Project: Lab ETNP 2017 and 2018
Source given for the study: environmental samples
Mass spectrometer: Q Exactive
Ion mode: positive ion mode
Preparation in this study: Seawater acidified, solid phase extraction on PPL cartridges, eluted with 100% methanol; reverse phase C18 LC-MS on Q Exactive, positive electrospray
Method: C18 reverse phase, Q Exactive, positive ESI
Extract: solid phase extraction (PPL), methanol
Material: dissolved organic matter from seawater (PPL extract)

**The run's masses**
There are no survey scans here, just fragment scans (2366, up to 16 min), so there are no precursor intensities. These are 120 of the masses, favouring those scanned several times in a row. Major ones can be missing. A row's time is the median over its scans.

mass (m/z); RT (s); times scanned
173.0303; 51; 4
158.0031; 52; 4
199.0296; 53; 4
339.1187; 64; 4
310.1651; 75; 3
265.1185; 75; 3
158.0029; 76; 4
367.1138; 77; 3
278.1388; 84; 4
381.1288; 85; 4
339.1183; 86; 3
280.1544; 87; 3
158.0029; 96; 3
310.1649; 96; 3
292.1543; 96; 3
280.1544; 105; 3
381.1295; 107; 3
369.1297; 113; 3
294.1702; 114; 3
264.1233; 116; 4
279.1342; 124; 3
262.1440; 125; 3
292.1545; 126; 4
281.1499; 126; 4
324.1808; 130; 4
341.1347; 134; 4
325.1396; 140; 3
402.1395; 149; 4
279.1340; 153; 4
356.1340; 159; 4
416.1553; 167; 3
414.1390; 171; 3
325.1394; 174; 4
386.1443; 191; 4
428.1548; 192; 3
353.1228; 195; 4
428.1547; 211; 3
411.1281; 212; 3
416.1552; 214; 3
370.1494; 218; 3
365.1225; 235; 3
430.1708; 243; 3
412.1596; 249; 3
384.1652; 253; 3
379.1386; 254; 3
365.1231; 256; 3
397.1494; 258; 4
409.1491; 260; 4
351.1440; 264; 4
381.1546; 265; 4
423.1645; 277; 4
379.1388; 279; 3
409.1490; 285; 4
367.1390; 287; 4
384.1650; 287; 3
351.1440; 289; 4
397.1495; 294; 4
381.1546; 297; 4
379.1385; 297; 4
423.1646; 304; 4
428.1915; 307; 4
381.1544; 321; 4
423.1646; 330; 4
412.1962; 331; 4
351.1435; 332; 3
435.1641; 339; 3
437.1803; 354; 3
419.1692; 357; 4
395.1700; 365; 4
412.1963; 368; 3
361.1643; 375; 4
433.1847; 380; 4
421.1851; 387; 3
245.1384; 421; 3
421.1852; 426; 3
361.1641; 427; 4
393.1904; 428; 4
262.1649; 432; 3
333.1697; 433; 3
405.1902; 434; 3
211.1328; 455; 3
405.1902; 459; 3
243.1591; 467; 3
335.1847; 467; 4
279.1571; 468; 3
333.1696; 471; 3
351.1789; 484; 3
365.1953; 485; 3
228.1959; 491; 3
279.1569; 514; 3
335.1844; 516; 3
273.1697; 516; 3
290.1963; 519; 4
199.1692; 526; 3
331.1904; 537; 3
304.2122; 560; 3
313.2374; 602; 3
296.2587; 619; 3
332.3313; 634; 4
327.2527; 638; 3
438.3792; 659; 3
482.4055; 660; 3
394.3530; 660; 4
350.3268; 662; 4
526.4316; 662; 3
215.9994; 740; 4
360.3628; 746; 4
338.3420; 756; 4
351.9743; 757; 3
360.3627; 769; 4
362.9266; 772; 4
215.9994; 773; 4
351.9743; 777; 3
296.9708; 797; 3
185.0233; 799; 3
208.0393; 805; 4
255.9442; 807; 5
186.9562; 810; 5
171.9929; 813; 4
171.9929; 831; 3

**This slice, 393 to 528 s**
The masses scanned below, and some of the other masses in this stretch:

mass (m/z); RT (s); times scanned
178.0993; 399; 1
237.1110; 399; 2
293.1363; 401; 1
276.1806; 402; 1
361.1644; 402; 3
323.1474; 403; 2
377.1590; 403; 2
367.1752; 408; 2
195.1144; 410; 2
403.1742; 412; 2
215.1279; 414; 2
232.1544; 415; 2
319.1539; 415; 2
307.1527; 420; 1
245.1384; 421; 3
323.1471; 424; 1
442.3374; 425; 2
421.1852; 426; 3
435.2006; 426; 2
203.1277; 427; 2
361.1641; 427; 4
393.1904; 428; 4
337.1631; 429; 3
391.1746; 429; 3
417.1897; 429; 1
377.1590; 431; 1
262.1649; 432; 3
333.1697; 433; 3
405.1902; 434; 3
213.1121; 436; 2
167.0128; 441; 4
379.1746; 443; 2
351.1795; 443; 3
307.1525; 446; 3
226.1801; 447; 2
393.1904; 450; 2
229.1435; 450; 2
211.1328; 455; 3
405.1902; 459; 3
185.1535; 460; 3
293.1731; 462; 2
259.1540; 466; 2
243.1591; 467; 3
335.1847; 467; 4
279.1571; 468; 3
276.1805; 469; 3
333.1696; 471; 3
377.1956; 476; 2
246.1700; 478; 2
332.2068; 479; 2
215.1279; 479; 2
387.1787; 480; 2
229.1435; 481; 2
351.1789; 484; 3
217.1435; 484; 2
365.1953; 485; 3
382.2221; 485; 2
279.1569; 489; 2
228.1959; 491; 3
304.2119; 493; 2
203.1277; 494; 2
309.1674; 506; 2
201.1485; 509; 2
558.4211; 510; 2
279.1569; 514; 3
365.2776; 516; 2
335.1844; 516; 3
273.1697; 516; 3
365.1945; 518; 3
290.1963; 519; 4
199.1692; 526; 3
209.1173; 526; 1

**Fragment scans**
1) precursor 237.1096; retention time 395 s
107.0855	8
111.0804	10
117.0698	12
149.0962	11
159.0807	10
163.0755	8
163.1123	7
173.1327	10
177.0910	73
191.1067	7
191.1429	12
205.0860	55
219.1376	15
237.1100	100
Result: C11H18NaO4+; most likely C11H18O4 as [M+Na]+. No structure assigned. Another ion of the same compound would help confirm this. Confidence 0.90.
Peak formulas, by exact mass: 237.1100 C11H18NaO4+ (precursor); 177.0910 C11H13O2+; 163.1123 C11H15O+; 163.0755 C10H11O2+; 159.0807 C11H11O+; 149.0962 C10H13O+; 117.0698 C9H9+; 111.0804 C7H11O+; 107.0855 C8H11+

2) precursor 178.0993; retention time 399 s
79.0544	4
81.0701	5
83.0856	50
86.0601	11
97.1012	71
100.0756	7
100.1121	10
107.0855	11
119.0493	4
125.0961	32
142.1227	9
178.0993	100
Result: [M+H]+ of C8H16ClNO; best candidate, uncertain: 8-chlorooctanamide, NC(=O)CCCCCCCCl. Confidence 0.64. Likely class: Fatty Acyls.
Peak formulas, by exact mass: 178.0993 C8H17ClNO+ (precursor); 142.1227 C8H16NO+ (HCl lost); 100.1121 C6H14N+ (C2H3ClO lost); 100.0756 C5H10NO+ (C3H7Cl lost); 97.1012 C7H13+ (CH4ClNO lost); 86.0601 C4H8NO+ (C4H9Cl lost); 83.0856 C6H11+ (C2H6ClNO lost); 81.0701 C6H9+; 79.0544 C6H7+
Possible structures for C8H16ClNO [M+H]+ (probability): 8-chlorooctanamide, NC(=O)CCCCCCCCl (64%); none of these (36%)

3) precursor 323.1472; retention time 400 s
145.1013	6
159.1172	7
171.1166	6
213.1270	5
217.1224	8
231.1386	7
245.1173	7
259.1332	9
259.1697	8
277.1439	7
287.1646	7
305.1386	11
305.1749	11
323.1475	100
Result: Tentative composition C15H24NaO6+. Another ion of the same compound would help confirm this. Confidence 0.89.
Peak formulas, by exact mass: 323.1475 C15H24NaO6+ (precursor); 245.1173 C15H17O3+; 231.1386 C15H19O2+; 217.1224 C14H17O2+; 171.1166 C13H15+; 159.1172 C12H15+; 145.1013 C11H13+

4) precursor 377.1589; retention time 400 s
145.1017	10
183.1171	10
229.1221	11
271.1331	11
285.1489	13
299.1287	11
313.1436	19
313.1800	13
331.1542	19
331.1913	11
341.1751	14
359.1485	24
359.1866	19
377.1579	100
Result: C20H25O7+; most likely C20H24O7 as [M+H]+. No structure assigned. Confidence 0.88.
Peak formulas, by exact mass: 377.1579 C20H25O7+ (precursor); 359.1485 C20H23O6+ (H2O lost); 331.1542 C19H23O5+ (CH2O2 lost); 313.1436 C19H21O4+ (CH2O2 + H2O lost); 299.1287 C18H19O4+ (C2H6O3 lost); 285.1489 C18H21O3+ (C2H4O4 lost); 271.1331 C17H19O3+; 229.1221 C15H17O2+; 183.1171 C14H15+; 145.1017 C11H13+

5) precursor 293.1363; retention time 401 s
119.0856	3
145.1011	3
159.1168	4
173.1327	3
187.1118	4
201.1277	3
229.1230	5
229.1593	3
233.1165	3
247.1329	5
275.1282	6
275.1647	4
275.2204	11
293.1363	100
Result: The ion is C14H22NaO5+. Another ion of the same compound would help confirm this. Confidence 0.97.
Peak formulas, by exact mass: 293.1363 C14H22NaO5+ (precursor); 233.1165 C14H17O3+; 201.1277 C14H17O+; 187.1118 C13H15O+; 173.1327 C13H17+; 159.1168 C12H15+; 145.1011 C11H13+; 119.0856 C9H11+

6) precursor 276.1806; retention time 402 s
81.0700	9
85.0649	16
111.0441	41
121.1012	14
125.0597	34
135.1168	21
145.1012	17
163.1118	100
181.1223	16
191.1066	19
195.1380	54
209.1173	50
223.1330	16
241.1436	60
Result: Level 3: related to the [M+NH4]+ ion of 4-Oxododecanedioic acid, O=C(O)CCCCCCCC(=O)CCC(=O)O, with +CH2 (+14.0157 Da). Formula C13H22O5, [M+NH4]+. The scaffold is a hypothesis.
Peak formulas, by exact mass: 241.1436 C13H21O4+ (H2O + NH3 lost); 223.1330 C13H19O3+ (2 H2O + NH3 lost); 209.1173 C12H17O3+; 195.1380 C12H19O2+; 191.1066 C12H15O2+; 181.1223 C11H17O2+; 163.1118 C11H15O+; 145.1012 C11H13+; 135.1168 C10H15+; 125.0597 C7H9O2+; 121.1012 C9H13+; 111.0441 C6H7O2+; 85.0649 C5H9O+

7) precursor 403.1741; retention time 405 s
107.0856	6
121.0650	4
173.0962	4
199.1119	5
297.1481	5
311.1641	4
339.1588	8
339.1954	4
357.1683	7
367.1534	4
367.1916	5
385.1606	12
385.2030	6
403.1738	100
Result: Tentative composition C22H27O7+. This scan alone may not settle the call. Confidence 0.87.
Peak formulas, by exact mass: 403.1738 C22H27O7+ (precursor); 367.1534 C22H23O5+ (2 H2O lost); 339.1588 C21H23O4+ (CH2O2 + H2O lost); 311.1641 C20H23O3+ (C2H4O4 lost); 297.1481 C19H21O3+; 199.1119 C14H15O+; 173.0962 C12H13O+; 121.0650 C8H9O+; 107.0856 C8H11+

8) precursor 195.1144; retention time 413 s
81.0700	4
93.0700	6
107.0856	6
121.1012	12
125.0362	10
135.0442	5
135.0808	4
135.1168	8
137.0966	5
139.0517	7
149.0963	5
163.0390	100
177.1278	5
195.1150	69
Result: The ion is C8H20O3P+. Much of the strong signal is not assigned to this ion.

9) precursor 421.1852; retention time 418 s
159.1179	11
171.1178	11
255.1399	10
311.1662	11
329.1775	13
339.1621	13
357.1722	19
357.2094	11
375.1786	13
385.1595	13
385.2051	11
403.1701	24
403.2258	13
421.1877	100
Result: The ion is C22H29O8+. This scan alone may not settle the call.

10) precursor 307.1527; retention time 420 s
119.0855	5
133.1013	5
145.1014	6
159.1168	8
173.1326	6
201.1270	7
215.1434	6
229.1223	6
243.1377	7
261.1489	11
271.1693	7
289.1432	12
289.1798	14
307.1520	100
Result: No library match. No confident formula. Precursor loses H2O to 289.1432, CH2O2 + H2O to 243.1377. Low-mass fragments fit 173.1326 C13H17+, 159.1168 C12H15+, 145.1014 C11H13+, 133.1013 C10H13+, 119.0855 C9H11+.

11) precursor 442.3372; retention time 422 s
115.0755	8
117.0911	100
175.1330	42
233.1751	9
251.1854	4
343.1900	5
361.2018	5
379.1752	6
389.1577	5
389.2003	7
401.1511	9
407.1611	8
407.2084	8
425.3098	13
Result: Likely PPG (7), CC(O)COC(C)COC(C)COC(C)COC(C)COC(C)COC(C)CO (C21H44O8, [M+NH4]+). Confidence 0.70. Likely class: Organooxygen compounds.
Peak formulas, by exact mass: 251.1854 C12H27O5+; 233.1751 C12H25O4+; 175.1330 C9H19O3+; 117.0911 C6H13O2+; 115.0755 C6H11O2+
Possible structures for C21H44O8 [M+NH4]+ (probability): PPG (7), CC(O)COC(C)COC(C)COC(C)COC(C)COC(C)COC(C)CO (70%); CC(O)COCC(C)OCC(C)OCC(C)OCC(C)OCC(C)OCC(C)O (4%); none of these (26%)

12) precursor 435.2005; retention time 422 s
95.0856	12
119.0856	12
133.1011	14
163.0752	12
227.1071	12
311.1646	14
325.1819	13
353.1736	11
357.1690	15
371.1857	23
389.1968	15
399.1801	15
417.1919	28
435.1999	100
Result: C23H31O8+; most likely C23H30O8 as [M+H]+. No structure assigned. This scan alone may not settle the call. Confidence 0.77.
Peak formulas, by exact mass: 435.1999 C23H31O8+ (precursor); 417.1919 C23H29O7+ (H2O lost); 399.1801 C23H27O6+ (2 H2O lost); 389.1968 C22H29O6+ (CH2O2 lost); 371.1857 C22H27O5+ (CH2O2 + H2O lost); 357.1690 C21H25O5+ (C2H6O3 lost); 311.1646 C20H23O3+; 227.1071 C15H15O2+; 163.0752 C10H11O2+; 133.1011 C10H13+; 119.0856 C9H11+; 95.0856 C7H11+

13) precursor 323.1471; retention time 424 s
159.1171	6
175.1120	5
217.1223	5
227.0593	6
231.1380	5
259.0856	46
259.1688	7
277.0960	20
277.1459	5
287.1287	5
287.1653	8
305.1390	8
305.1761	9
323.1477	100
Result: Tentative composition C15H24NaO6+. Another ion of the same compound would help confirm this.

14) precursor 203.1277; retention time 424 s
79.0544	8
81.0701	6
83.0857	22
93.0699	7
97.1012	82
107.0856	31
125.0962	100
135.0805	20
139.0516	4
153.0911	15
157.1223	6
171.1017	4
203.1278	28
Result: [M+H]+ of C10H18O4; a weak lead is COC(=O)CCCCCCCC(=O)O or something close to it. Confidence 0.52.
Peak formulas, by exact mass: 203.1278 C10H19O4+ (precursor); 171.1017 C9H15O3+ (CH4O lost); 157.1223 C9H17O2+ (CH2O2 lost); 153.0911 C9H13O2+; 135.0805 C9H11O+; 125.0962 C8H13O+ (C2H6O3 lost); 107.0856 C8H11+; 97.1012 C7H13+; 93.0699 C7H9+; 83.0857 C6H11+; 81.0701 C6H9+; 79.0544 C6H7+
Possible structures for C10H18O4 [M+H]+ (probability): COC(=O)CCCCCCCC(=O)O (39%); Sebacic acid, O=C(O)CCCCCCCCC(=O)O (9%); none of these (52%)

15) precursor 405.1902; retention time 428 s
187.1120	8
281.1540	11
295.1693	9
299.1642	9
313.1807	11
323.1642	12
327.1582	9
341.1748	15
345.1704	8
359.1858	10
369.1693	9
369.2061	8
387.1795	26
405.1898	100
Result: C22H29O7+; most likely C22H28O7 as [M+H]+. No structure assigned. Confidence 0.86.
Peak formulas, by exact mass: 405.1898 C22H29O7+ (precursor); 387.1795 C22H27O6+ (H2O lost); 369.1693 C22H25O5+ (2 H2O lost); 359.1858 C21H27O5+ (CH2O2 lost); 345.1704 C20H25O5+ (C2H4O2 lost); 341.1748 C21H25O4+ (CH2O2 + H2O lost); 323.1642 C21H23O3+; 313.1807 C20H25O3+ (C2H4O4 lost); 299.1642 C19H23O3+; 295.1693 C20H23O2+; 281.1540 C19H21O2+; 187.1120 C13H15O+

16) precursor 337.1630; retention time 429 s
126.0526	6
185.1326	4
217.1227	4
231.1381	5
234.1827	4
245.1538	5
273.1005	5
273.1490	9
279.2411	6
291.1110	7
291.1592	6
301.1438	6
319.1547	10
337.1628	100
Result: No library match. No confident formula.

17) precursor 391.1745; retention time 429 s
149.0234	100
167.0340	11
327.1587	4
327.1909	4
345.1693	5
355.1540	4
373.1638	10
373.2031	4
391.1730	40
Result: C21H27O7+; most likely C21H26O7 as [M+H]+. No structure assigned. Confidence 0.81.
Peak formulas, by exact mass: 391.1730 C21H27O7+ (precursor); 373.1638 C21H25O6+ (H2O lost); 355.1540 C21H23O5+ (2 H2O lost); 345.1693 C20H25O5+ (CH2O2 lost); 327.1587 C20H23O4+ (CH2O2 + H2O lost); 167.0340 C8H7O4+; 149.0234 C8H5O3+

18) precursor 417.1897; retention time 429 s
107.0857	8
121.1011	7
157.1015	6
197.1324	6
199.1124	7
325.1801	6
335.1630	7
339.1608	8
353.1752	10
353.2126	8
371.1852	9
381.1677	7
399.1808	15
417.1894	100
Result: Appears at about the same time as scan 12, and together they fit one molecule, C23H30O8, as [M+H]+ there and [M+H-H2O]+ here. The ion is then C23H29O7+.
Peak formulas, by exact mass: 417.1894 C23H29O7+ (precursor); 399.1808 C23H27O6+ (H2O lost); 371.1852 C22H27O5+ (CH2O2 lost); 353.1752 C22H25O4+ (CH2O2 + H2O lost); 325.1801 C21H25O3+ (C2H4O4 lost); 199.1124 C14H15O+; 197.1324 C15H17+; 157.1015 C12H13+; 121.1011 C9H13+; 107.0857 C8H11+

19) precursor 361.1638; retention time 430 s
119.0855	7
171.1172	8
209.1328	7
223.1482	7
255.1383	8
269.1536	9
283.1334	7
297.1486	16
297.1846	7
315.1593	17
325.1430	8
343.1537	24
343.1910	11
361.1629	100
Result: C20H25O6+; most likely C20H24O6 as [M+H]+. No structure assigned. Confidence 0.86.
Peak formulas, by exact mass: 361.1629 C20H25O6+ (precursor); 343.1537 C20H23O5+ (H2O lost); 325.1430 C20H21O4+ (2 H2O lost); 315.1593 C19H23O4+ (CH2O2 lost); 297.1486 C19H21O3+ (CH2O2 + H2O lost); 283.1334 C18H19O3+ (C2H6O3 lost); 269.1536 C18H21O2+ (C2H4O4 lost); 255.1383 C17H19O2+; 223.1482 C17H19+; 209.1328 C16H17+; 171.1172 C13H15+; 119.0855 C9H11+

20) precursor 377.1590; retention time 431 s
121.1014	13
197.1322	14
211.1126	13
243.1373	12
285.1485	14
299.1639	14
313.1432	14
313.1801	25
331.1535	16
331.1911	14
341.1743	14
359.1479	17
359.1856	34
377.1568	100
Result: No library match. No confident formula. Precursor loses H2O to 359.1479, CH2O2 to 331.1535, CH2O2 + H2O to 313.1432. Low-mass fragments fit 121.1014 C9H13+.

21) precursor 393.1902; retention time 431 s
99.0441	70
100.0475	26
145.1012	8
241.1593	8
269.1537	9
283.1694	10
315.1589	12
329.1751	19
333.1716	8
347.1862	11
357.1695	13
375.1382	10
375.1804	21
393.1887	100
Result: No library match. No confident formula. Precursor loses H2O to 375.1804, 2 H2O to 357.1695, CH2O2 + H2O to 329.1751. Low-mass fragments fit 145.1012 C11H13+, 99.0441 C5H7O2+.

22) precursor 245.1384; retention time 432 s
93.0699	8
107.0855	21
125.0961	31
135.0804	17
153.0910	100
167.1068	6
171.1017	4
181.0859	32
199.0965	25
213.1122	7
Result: [M+H]+ of C12H20O5; a weak lead is dimethyl 4-oxodecanedioate, COC(=O)CCCCCC(=O)CCC(=O)OC or something close to it. Confidence 0.52.
Peak formulas, by exact mass: 213.1122 C11H17O4+ (CH4O lost); 199.0965 C10H15O4+ (C2H6O lost); 181.0859 C10H13O3+; 171.1017 C9H15O3+ (C3H6O2 lost); 167.1068 C10H15O2+ (C2H6O3 lost); 153.0910 C9H13O2+ (C3H8O3 lost); 135.0804 C9H11O+; 125.0961 C8H13O+; 107.0855 C8H11+; 93.0699 C7H9+
Possible structures for C12H20O5 [M+H]+ (probability): dimethyl 4-oxodecanedioate, COC(=O)CCCCCC(=O)CCC(=O)OC (38%); dimethyl 5-oxodecanedioate, COC(=O)CCCCC(=O)CCCC(=O)OC (4%); dimethyl 2-(3-oxobutyl)hexanedioate, COC(=O)CCCC(CCC(C)=O)C(=O)OC (3%); none of these (55%)

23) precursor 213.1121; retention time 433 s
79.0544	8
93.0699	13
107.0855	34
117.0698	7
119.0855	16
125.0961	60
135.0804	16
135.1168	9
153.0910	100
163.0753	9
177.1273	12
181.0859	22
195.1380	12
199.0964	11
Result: Level 3: related to the [M+H-H2O]+ ion of Genipin, COC(=O)C1=COC(O)C2C(CO)=CCC12, with +H4 (+4.0313 Da). Ion formula C11H17O4+. The scaffold is a hypothesis.
Peak formulas, by exact mass: 199.0964 C10H15O4+ (CH2 lost); 181.0859 C10H13O3+ (CH4O lost); 163.0753 C10H11O2+; 153.0910 C9H13O2+ (C2H4O2 lost); 135.0804 C9H11O+ (C2H6O3 lost); 125.0961 C8H13O+ (C3H4O3 lost); 107.0855 C8H11+; 93.0699 C7H9+; 79.0544 C6H7+

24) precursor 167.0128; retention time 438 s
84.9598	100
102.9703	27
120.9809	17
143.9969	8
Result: Reads as inorganic or metal-containing ion. Confidence 0.80.

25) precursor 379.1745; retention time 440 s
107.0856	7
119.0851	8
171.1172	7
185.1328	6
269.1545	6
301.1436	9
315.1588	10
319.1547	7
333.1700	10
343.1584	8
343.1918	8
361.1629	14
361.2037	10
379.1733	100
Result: C20H27O7+; most likely C20H26O7 as [M+H]+. No structure assigned. Confidence 0.95.
Peak formulas, by exact mass: 379.1733 C20H27O7+ (precursor); 333.1700 C19H25O5+ (CH2O2 lost); 319.1547 C18H23O5+ (C2H4O2 lost); 315.1588 C19H23O4+ (CH2O2 + H2O lost); 301.1436 C18H21O4+ (C2H6O3 lost); 269.1545 C18H21O2+; 185.1328 C14H17+; 171.1172 C13H15+; 119.0851 C9H11+; 107.0856 C8H11+

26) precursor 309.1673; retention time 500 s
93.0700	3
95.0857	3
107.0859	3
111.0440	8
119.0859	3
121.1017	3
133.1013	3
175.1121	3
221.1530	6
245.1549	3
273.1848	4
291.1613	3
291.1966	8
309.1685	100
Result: The ion is C15H26NaO5+. Another ion of the same compound would help confirm this. Confidence 0.93.
Peak formulas, by exact mass: 309.1685 C15H26NaO5+ (precursor); 221.1530 C14H21O2+; 175.1121 C12H15O+; 133.1013 C10H13+; 121.1017 C9H13+; 119.0859 C9H11+; 111.0440 C6H7O2+; 107.0859 C8H11+; 95.0857 C7H11+; 93.0700 C7H9+

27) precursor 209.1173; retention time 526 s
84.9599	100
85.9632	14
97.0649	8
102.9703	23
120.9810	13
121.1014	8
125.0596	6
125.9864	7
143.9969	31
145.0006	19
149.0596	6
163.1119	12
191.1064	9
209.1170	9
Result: The ion is C12H17O3+. Another ion of the same compound would help confirm this. Much of the strong signal is not assigned to this ion.

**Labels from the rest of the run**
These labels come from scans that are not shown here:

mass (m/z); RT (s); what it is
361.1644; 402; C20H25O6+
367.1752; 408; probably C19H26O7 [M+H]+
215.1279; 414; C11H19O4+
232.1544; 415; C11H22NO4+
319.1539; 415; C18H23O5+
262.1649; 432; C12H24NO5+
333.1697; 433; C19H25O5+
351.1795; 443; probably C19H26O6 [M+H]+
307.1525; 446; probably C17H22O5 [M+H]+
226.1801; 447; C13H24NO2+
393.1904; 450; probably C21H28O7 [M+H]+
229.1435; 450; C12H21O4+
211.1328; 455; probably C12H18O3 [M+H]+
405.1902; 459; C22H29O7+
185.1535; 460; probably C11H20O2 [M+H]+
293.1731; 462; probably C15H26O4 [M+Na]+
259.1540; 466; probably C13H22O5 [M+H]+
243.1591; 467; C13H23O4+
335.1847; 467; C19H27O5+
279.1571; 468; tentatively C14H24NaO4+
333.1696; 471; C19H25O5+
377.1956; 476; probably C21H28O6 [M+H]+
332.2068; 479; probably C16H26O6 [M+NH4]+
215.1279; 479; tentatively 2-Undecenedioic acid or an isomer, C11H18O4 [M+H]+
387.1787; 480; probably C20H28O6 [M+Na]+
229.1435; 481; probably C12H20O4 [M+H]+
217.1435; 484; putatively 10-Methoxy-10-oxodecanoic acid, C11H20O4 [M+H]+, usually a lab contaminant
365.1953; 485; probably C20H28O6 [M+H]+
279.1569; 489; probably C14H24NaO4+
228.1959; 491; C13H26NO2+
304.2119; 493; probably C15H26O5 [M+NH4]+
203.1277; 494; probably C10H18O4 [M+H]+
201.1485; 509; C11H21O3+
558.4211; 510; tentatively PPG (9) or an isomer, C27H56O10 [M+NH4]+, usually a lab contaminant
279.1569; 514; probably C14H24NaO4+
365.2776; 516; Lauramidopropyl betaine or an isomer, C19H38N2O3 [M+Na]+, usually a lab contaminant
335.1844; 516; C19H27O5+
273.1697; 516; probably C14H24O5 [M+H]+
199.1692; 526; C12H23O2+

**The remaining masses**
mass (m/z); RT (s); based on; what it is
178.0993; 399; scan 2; tentatively 8-chlorooctanamide, C8H16ClNO [M+H]+
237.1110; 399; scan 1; probably C11H18O4 [M+Na]+
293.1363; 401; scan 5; probably C14H22NaO5+
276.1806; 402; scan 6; probably C13H22O5 [M+NH4]+
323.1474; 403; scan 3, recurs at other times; tentatively C15H24NaO6+ (perhaps background, or a peak's tail)
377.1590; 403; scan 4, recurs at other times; probably C20H24O7 [M+H]+ (perhaps background, or a peak's tail)
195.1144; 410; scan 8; probably C8H20O3P+ (the spectrum may be mixed)
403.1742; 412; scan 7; tentatively C22H27O7+
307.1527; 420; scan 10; unlabelled
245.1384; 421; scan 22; tentatively dimethyl 4-oxodecanedioate or an isomer, C12H20O5 [M+H]+
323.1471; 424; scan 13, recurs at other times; tentatively C15H24NaO6+ (perhaps background, or a peak's tail)
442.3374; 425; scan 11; likely PPG (7), C21H44O8 [M+NH4]+, usually a lab contaminant
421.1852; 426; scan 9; probably C22H29O8+
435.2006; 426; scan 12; probably C23H30O8 [M+H]+
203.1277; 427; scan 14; tentatively COC(=O)CCCCCCCC(=O)O or an isomer, C10H18O4 [M+H]+
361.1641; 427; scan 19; probably C20H24O6 [M+H]+
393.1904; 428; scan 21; unlabelled
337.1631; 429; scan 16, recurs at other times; unlabelled (perhaps background, or a peak's tail)
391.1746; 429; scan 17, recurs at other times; probably C21H26O7 [M+H]+ (perhaps background, or a peak's tail)
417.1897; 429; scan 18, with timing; probably [M+H-H2O]+ of the molecule that gives 435.2006 (C23H30O8)
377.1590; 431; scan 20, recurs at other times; unlabelled (perhaps background, or a peak's tail)
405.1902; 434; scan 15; probably C22H28O7 [M+H]+
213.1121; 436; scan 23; C11H17O4+
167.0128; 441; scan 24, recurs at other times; probably an inorganic or metal-containing ion (perhaps background, or a peak's tail)
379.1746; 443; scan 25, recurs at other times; probably C20H26O7 [M+H]+ (perhaps background, or a peak's tail)
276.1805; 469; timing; probably [M+NH4]+ of the molecule that gives 259.1540 (C13H22O5)
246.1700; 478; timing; probably [M+NH4]+ of the molecule that gives 229.1435 (C12H20O4)
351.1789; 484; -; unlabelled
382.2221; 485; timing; probably [M+NH4]+ of the molecule that gives 365.1953 (C20H28O6)
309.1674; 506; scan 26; probably C15H26NaO5+
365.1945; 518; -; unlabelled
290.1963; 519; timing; probably [M+NH4]+ of the molecule that gives 273.1697 (C14H24O5)
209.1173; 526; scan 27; probably C12H17O3+ (the spectrum may be mixed)

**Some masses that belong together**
- At 426 s, 2 masses probably come from one molecule, C23H30O8: 435.2006 [M+H]+ and 417.1897 [M+H-H2O]+.
- At 466 s, 2 masses probably come from one molecule, C13H22O5: 259.1540 [M+H]+ and 276.1805 [M+NH4]+.
- At 481 s, 2 masses probably come from one molecule, C12H20O4: 229.1435 [M+H]+ and 246.1700 [M+NH4]+.
- At 485 s, 2 masses probably come from one molecule, C20H28O6: 365.1953 [M+H]+ and 382.2221 [M+NH4]+.
- At 516 s, 2 masses probably come from one molecule, C14H24O5: 273.1697 [M+H]+ and 290.1963 [M+NH4]+.